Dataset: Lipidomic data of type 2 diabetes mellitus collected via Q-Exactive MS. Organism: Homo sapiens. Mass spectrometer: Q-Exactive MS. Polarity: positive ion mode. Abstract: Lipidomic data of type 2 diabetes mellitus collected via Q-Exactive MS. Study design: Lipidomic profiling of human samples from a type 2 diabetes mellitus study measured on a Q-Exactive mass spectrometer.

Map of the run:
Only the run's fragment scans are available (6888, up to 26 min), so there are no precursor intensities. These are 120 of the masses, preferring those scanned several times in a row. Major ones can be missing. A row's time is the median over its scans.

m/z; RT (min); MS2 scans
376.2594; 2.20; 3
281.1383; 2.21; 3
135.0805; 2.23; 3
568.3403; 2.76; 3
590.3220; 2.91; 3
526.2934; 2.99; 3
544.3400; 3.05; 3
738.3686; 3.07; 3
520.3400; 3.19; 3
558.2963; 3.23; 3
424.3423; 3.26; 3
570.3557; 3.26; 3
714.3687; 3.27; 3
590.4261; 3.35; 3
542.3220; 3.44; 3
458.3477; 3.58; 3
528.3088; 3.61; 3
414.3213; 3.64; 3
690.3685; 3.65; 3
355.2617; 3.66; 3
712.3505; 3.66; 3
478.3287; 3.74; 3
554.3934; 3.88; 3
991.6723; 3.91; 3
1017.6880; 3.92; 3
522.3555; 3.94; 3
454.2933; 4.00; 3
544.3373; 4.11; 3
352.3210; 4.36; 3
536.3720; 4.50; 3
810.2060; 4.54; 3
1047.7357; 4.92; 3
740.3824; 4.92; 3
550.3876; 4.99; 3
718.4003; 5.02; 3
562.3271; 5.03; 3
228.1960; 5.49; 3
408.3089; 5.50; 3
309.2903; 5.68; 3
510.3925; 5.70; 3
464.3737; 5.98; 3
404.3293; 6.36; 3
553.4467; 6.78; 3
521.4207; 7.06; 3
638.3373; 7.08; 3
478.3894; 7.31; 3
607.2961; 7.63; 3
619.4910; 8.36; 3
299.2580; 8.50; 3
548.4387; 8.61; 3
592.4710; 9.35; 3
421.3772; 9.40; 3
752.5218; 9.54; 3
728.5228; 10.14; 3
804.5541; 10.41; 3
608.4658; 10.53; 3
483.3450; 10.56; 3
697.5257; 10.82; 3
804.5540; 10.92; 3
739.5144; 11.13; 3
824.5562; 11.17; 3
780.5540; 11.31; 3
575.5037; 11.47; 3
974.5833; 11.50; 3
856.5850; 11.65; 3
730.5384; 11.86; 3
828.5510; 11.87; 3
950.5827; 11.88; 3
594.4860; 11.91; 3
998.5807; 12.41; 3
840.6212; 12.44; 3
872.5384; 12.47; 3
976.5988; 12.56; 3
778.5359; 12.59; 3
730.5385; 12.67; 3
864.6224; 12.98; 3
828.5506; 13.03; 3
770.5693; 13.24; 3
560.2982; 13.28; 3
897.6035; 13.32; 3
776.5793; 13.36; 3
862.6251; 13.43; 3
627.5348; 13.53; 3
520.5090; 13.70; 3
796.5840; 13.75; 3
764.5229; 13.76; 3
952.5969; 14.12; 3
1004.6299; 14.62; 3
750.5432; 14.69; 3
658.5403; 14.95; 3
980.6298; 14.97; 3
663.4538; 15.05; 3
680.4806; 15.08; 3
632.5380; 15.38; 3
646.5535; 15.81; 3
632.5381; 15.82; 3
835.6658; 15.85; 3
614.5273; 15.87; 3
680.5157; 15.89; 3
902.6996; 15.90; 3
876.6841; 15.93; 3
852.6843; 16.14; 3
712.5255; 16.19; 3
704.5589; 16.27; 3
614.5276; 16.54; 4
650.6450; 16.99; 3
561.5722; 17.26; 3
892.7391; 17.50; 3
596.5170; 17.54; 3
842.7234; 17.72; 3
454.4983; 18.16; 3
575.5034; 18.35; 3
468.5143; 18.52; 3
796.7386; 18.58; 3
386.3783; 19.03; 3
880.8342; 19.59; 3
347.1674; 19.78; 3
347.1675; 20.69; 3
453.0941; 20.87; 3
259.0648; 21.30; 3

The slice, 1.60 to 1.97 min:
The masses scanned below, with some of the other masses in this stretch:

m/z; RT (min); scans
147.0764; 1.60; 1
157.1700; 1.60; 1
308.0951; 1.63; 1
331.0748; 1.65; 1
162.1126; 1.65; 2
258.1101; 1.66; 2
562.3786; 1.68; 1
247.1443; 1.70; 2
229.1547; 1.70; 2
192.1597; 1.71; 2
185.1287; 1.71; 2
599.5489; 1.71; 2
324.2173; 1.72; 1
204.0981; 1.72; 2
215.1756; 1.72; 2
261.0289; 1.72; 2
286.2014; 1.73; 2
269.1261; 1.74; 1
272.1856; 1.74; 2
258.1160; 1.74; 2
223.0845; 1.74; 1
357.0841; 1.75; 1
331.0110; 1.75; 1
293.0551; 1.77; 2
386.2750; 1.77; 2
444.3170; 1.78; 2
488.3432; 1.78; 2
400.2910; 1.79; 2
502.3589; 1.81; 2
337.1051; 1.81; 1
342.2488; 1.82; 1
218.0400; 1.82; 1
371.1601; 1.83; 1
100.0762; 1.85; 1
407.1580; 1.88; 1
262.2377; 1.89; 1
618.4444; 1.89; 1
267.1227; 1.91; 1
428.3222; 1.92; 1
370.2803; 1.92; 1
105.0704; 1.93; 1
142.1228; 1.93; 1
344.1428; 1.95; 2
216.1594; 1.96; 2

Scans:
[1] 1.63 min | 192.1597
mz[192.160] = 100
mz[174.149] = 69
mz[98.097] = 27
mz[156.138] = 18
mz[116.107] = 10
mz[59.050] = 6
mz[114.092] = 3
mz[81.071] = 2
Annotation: Putatively Triisopropanolamine (C9H21NO3, [M+H]+): CC(O)CN(CC(C)O)CC(C)O.
Peaks:
- 59.050: C3H7O+
- 81.071: C6H9+
- 98.097: C6H12N+
- 114.092: C6H12NO+
- 116.107: C6H14NO+ (C3H8O2 lost)
- 156.138: C9H18NO+ (2 H2O lost)
- 174.149: C9H20NO2+ (H2O lost)
- 192.160: precursor

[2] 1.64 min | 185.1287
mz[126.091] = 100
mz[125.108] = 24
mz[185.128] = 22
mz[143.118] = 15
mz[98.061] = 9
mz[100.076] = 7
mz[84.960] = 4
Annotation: Composition C9H17N2O2+; not identified further.
Peaks:
- 98.061: C5H8NO+ (C4H9NO lost)
- 100.076: C5H10NO+ (C4H7NO lost)
- 125.108: C7H13N2+ (C2H4O2 lost)
- 126.091: C7H12NO+ (C2H5NO lost)
- 143.118: C7H15N2O+ (C2H2O lost)
- 185.128: precursor

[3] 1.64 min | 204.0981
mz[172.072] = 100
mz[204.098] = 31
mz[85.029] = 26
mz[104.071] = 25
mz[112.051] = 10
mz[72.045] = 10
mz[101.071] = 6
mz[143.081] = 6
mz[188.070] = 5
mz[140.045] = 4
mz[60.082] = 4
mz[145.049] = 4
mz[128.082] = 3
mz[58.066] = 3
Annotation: Composition C7H14N3O4+; not identified further. Class: Carboxylic acids and derivatives.
Peaks:
- 72.045: C3H6NO+
- 85.029: C4H5O2+
- 101.071: C4H9N2O+
- 104.071: C4H10NO2+
- 112.051: C4H6N3O+ (C3H8O3 lost)
- 140.045: C5H6N3O2+
- 143.081: C6H11N2O2+ (CH3NO2 lost)
- 172.072: C6H10N3O3+ (CH4O lost)
- 204.098: precursor

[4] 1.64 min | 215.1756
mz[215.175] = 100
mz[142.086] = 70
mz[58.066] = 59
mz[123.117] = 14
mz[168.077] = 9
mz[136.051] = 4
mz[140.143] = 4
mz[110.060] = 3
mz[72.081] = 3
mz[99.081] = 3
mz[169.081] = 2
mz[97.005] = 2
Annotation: C11H23N2O2+; most likely C11H22N2O2 as [M+H]+. No structure assigned.
Peaks:
- 58.066: C3H8N+
- 72.081: C4H10N+
- 99.081: C6H11O+
- 110.060: C6H8NO+
- 123.117: C9H15+ (C2H8N2O2 lost)
- 140.143: C9H18N+ (C2H5NO2 lost)
- 142.086: C7H12NO2+ (C4H11N lost)
- 215.175: precursor
Possible structures for C11H22N2O2 [M+H]+ (probability):
- methyl N-(2,2,6,6-tetramethylpiperidin-4-yl)carbamate, COC(=O)NC1CC(C)(C)NC(C)(C)C1, p=21%
- 2-hydroxy-N-(2,2,6,6-tetramethylpiperidin-4-yl)acetamide, CC1(C)CC(NC(=O)CO)CC(C)(C)N1, p=10%
- 2-[(2,2,6,6-tetramethylpiperidin-4-yl)amino]acetic acid, CC1(C)CC(NCC(=O)O)CC(C)(C)N1, p=4%
- other, p=65%

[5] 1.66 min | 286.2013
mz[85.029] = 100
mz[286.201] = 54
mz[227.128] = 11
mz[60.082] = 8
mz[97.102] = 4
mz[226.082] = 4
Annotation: Composition C15H28NO4+; not identified further. Class: Fatty Acyls.
Peaks:
- 60.082: C3H10N+
- 85.029: C4H5O2+
- 97.102: C7H13+
- 286.201: precursor

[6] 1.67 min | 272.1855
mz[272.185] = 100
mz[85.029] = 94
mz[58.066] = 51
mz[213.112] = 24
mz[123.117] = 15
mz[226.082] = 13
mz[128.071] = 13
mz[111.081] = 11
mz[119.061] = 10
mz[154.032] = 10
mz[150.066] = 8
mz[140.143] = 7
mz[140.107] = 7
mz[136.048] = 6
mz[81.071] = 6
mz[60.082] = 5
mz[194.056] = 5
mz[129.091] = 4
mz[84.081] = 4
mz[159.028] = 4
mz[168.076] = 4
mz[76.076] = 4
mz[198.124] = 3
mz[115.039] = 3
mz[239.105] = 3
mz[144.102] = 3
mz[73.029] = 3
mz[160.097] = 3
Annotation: Fragments are those of a acylcarnitine. Mass fits CAR 7:1, C14H25NO4, as [M+H]+. The chain is known only by its carbons and double bonds.
Peaks:
- 58.066: C3H8N+
- 60.082: C3H10N+
- 81.071: C6H9+
- 84.081: C5H10N+
- 85.029: C4H5O2+
- 111.081: C7H11O+
- 123.117: C9H15+
- 128.071: C6H10NO2+
- 129.091: C7H13O2+
- 140.107: C8H14NO+
- 140.143: C9H18N+
- 213.112: C11H17O4+ (C3H9N lost)
- 272.185: precursor

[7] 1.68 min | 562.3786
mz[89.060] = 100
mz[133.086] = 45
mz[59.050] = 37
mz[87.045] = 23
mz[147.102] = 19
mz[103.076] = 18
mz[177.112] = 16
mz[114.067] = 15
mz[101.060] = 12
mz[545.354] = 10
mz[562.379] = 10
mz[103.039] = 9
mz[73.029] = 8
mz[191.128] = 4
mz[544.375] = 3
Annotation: C25H56NO12+; most likely C25H52O12 as [M+NH4]+. No structure assigned. Class: Organooxygen compounds.
Peaks:
- 59.050: C3H7O+
- 73.029: C3H5O2+
- 87.045: C4H7O2+
- 89.060: C4H9O2+
- 101.060: C5H9O2+
- 103.039: C4H7O3+
- 103.076: C5H11O2+
- 133.086: C6H13O3+
- 147.102: C7H15O3+
- 191.128: C9H19O4+
- 545.354: C25H53O12+ (NH3 lost)
- 562.379: precursor
Possible structures for C25H52O12 [M+NH4]+ (probability):
- CC(C)OCCOCCOCCOCCOCCOCCOCCOCCOCCOCCOCCO, p=6%
- CCOCCOCCOCCOCCOCCOCCOCCOCCOCCOCCOCCOC, p=5%
- CC(COCCOCCOCCOCCOCCO)OCC(C)OCC(C)OCCOCCOCCO (in silico), p=4%
- other, p=85%

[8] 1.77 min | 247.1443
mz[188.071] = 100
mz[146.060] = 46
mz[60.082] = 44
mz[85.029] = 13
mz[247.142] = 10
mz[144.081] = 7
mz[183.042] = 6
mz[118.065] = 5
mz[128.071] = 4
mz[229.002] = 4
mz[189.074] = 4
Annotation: [M]+ of C14H19N2O2, probably Hypaphorine, C[N+](C)(C)C(Cc1c[nH]c2ccccc12)C(=O)O. Class: Carboxylic acids and derivatives.
Peaks:
- 60.082: C3H10N+ protonated trimethylamine
- 85.029: C4H5O2+
- 118.065: C8H8N+ (piece *c1c[nH]c2ccccc12)
- 128.071: C6H10NO2+
- 144.081: C10H10N+
- 146.060: C9H8NO+
- 188.071: C11H10NO2+ (piece *C(Cc1c[nH]c2ccccc12)C(=O)O)
- 247.142: precursor
Possible structures for C14H19N2O2 [M]+ (probability):
- Hypaphorine, C[N+](C)(C)C(Cc1c[nH]c2ccccc12)C(=O)O, p=89%
- other, p=11%

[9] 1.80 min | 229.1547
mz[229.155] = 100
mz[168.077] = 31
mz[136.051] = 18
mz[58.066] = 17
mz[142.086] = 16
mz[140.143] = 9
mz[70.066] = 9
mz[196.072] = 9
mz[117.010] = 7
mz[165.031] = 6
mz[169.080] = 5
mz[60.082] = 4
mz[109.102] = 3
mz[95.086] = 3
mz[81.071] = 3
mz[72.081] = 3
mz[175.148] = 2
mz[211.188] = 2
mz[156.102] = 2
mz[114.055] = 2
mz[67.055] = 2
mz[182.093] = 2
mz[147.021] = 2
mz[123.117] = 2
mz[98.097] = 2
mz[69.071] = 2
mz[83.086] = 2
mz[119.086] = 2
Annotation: Ion formula probably C11H21N2O3+.

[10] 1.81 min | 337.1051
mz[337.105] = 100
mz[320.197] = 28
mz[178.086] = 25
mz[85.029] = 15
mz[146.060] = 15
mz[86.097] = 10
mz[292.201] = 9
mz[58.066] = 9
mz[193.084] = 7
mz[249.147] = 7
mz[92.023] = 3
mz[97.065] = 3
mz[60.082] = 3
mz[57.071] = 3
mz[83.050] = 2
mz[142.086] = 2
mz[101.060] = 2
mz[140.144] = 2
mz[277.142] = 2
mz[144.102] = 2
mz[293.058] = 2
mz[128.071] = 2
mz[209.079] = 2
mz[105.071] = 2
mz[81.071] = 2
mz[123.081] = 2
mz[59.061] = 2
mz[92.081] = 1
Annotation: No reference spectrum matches. No confident formula. Low-mass fragments fit 142.086 C7H12NO2+, 140.144 C9H18N+, 128.071 C6H10NO2+, 123.081 C8H11O+, 105.071 C8H9+, 101.060 C5H9O2+, 97.065 C6H9O+, 86.097 C5H12N+, 85.029 C4H5O2+, 83.050 C5H7O+, 81.071 C6H9+, 59.061 C2H7N2+. Often a marker: 86.097 (leucine or isoleucine immonium), 85.029 (the acylcarnitine marker); isomers are possible.

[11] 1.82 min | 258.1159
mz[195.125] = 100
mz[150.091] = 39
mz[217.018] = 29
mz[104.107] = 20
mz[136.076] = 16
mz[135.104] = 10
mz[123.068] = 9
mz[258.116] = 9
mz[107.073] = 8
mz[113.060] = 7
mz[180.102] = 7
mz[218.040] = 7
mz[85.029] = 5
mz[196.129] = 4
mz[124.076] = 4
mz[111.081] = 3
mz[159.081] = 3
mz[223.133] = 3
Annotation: C12H20NO3S+; most likely C12H19NO3S as [M+H]+. No structure assigned.
Peaks:
- 85.029: C4H5O2+
- 104.107: C5H14NO+
- 113.060: C6H9O2+
- 136.076: C8H10NO+
- 150.091: C9H12NO+
- 180.102: C10H14NO2+ (C2H6OS lost)
- 195.125: C11H17NO2+•
- 258.116: precursor
Possible structures for C12H19NO3S [M+H]+ (probability):
- COCCCOc1ccnc(CS(C)=O)c1C, p=28%
- other, p=72%

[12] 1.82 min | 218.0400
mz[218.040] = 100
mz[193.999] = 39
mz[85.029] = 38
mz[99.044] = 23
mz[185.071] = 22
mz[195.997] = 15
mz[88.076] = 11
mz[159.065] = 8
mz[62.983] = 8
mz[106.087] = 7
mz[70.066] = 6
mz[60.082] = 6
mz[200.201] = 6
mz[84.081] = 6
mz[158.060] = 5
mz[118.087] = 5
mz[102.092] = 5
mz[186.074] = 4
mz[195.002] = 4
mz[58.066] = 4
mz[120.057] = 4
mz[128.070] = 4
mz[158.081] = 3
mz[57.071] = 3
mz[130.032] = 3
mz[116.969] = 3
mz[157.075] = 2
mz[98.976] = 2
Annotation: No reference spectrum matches. No confident formula. Low-mass fragments fit 158.060 C10H8NO+.

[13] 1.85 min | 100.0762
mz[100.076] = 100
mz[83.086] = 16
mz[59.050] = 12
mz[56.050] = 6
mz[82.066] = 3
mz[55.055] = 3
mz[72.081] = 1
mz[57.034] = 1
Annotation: Composition C5H10NO+; not identified further.
Peaks:
- 55.055: C4H7+ (CH3NO lost)
- 56.050: C3H6N+ (C2H4O lost)
- 59.050: C3H7O+ (C2H3N lost)
- 72.081: C4H10N+ (CO lost)
- 82.066: C5H8N+ (H2O lost)
- 100.076: precursor

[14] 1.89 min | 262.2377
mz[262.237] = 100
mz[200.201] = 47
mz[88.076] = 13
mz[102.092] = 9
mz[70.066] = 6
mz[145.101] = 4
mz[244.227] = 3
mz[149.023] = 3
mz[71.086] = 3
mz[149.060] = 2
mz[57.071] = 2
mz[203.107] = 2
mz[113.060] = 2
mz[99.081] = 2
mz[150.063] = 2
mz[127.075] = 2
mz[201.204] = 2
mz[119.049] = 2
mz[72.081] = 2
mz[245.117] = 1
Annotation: [M+H]+ of C14H31NO3; best candidate, uncertain: 2-[2-(2-hydroxyethoxy)ethyl-octylamino]ethanol, CCCCCCCCN(CCO)CCOCCO. Class: Organonitrogen compounds.
Peaks:
- 57.071: C4H9+
- 70.066: C4H8N+
- 71.086: C5H11+
- 88.076: C4H10NO+
- 99.081: C6H11O+
- 102.092: C5H12NO+
- 113.060: C6H9O2+
- 200.201: C12H26NO+ (C2H6O2 lost)
- 262.237: precursor
Possible structures for C14H31NO3 [M+H]+ (probability):
- 2-[2-(2-hydroxyethoxy)ethyl-octylamino]ethanol, CCCCCCCCN(CCO)CCOCCO, p=68%
- other, p=32%

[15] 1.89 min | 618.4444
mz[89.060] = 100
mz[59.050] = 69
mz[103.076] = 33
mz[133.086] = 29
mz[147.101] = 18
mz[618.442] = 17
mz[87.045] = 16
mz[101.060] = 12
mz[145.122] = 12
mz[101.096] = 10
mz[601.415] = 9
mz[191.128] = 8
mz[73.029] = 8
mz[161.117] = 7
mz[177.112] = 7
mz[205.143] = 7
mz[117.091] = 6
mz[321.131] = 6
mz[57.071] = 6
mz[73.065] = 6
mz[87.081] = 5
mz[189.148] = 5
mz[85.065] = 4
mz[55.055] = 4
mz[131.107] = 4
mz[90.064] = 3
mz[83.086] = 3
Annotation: C29H64NO12+; most likely C29H60O12 as [M+NH4]+. No structure assigned. Class: Organooxygen compounds.
Peaks:
- 57.071: C4H9+
- 59.050: C3H7O+
- 73.029: C3H5O2+
- 73.065: C4H9O+
- 87.045: C4H7O2+
- 87.081: C5H11O+
- 89.060: C4H9O2+
- 101.060: C5H9O2+
- 101.096: C6H13O+
- 103.076: C5H11O2+
- 117.091: C6H13O2+
- 133.086: C6H13O3+
- 145.122: C8H17O2+
- 147.101: C7H15O3+
- 161.117: C8H17O3+
- 177.112: C8H17O4+
- 191.128: C9H19O4+
- 618.442: precursor
Possible structures for C29H60O12 [M+NH4]+ (probability):
- CCCCCCOCCOCCOCCOCCOCCOCCOCCOCCOCCOCCOCCOC, p=44%
- other, p=56%

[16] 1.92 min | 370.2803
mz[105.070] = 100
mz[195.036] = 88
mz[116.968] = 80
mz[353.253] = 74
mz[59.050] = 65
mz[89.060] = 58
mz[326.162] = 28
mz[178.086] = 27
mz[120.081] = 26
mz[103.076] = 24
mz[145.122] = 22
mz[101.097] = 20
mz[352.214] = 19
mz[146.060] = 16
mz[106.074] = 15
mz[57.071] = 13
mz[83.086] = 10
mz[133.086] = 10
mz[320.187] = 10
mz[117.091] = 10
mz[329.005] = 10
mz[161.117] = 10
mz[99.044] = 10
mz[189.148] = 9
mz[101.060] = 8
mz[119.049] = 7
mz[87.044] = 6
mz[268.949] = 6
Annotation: Ion formula probably C17H40NO7+. Class: Organooxygen compounds.
Peaks:
- 57.071: C4H9+
- 59.050: C3H7O+
- 83.086: C6H11+
- 87.044: C4H7O2+
- 89.060: C4H9O2+
- 99.044: C5H7O2+
- 101.060: C5H9O2+
- 101.097: C6H13O+
- 103.076: C5H11O2+
- 105.070: C8H9+
- 117.091: C6H13O2+
- 119.049: C8H7O+
- 133.086: C6H13O3+
- 145.122: C8H17O2+
- 161.117: C8H17O3+
- 189.148: C10H21O3+

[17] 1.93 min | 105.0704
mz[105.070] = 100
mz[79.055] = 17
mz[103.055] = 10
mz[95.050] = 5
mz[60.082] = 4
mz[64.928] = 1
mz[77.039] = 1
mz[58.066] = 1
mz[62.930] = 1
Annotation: Composition C8H9+; not identified further.

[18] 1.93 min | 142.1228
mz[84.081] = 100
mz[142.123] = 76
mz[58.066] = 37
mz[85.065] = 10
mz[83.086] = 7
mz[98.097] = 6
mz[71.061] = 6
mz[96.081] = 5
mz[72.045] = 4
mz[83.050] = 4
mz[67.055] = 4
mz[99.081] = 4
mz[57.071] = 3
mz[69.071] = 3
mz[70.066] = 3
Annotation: C8H16NO+; most likely C8H15NO as [M+H]+. No structure assigned.
Peaks:
- 58.066: C3H8N+ (C5H8O lost)
- 67.055: C5H7+ (C3H9NO lost)
- 72.045: C3H6NO+ (C5H10 lost)
- 83.050: C5H7O+ (C3H9N lost)
- 83.086: C6H11+ (C2H5NO lost)
- 84.081: C5H10N+ (C3H6O lost)
- 85.065: C5H9O+ (C3H7N lost)
- 96.081: C6H10N+ (C2H6O lost)
- 98.097: C6H12N+ (C2H4O lost)
- 99.081: C6H11O+ (C2H5N lost)
- 142.123: precursor

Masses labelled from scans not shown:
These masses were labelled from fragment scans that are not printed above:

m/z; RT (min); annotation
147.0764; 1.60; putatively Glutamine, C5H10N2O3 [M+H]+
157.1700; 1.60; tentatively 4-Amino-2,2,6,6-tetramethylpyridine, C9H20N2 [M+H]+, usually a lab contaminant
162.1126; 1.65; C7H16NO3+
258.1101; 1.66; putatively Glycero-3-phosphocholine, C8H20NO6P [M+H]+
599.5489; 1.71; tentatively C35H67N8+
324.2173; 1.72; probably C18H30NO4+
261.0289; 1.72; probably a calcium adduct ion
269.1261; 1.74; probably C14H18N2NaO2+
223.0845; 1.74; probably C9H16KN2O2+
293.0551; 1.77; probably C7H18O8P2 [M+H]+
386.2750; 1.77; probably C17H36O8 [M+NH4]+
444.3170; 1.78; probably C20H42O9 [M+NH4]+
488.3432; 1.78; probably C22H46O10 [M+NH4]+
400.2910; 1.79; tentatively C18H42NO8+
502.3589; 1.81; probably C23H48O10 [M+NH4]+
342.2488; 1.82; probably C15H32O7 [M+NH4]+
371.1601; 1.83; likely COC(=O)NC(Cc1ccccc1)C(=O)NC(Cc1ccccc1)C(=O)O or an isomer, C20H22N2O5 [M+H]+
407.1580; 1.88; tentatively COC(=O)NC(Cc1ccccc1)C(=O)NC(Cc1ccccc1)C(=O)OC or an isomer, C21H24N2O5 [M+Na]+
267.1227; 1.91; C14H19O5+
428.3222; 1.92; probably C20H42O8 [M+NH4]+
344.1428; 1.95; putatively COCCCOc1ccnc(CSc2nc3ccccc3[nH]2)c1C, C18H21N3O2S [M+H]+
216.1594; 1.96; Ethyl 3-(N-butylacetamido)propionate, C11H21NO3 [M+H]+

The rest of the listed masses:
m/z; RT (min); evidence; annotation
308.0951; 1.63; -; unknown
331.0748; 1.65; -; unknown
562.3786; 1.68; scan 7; probably C25H52O12 [M+NH4]+
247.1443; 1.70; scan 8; likely Hypaphorine, C14H19N2O2 [M]+
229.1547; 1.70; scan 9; tentatively C11H21N2O3+
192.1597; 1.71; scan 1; putatively Triisopropanolamine, C9H21NO3 [M+H]+, usually a lab contaminant
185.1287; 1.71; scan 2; C9H17N2O2+
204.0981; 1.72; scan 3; C7H14N3O4+
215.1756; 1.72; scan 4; probably C11H22N2O2 [M+H]+
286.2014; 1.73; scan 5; C15H28NO4+
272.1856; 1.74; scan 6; CAR 7:1, C14H25NO4 [M+H]+
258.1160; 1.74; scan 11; probably C12H19NO3S [M+H]+
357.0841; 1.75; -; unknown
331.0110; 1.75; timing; probably [M+K]+ of the molecule that gives 293.0551 (C7H18O8P2)
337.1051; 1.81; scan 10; unknown
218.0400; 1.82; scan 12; unknown
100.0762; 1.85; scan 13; C5H10NO+
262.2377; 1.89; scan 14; tentatively 2-[2-(2-hydroxyethoxy)ethyl-octylamino]ethanol, C14H31NO3 [M+H]+, usually a lab contaminant
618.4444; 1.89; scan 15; probably C29H60O12 [M+NH4]+
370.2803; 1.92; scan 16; tentatively C17H40NO7+
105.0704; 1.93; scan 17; probably C8H9+
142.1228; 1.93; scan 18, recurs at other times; probably C8H15NO [M+H]+ (perhaps background, or a peak's tail)

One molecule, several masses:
- At 1.77 min, 2 masses probably come from one molecule, C7H18O8P2: 293.0551 [M+H]+ and 331.0110 [M+K]+.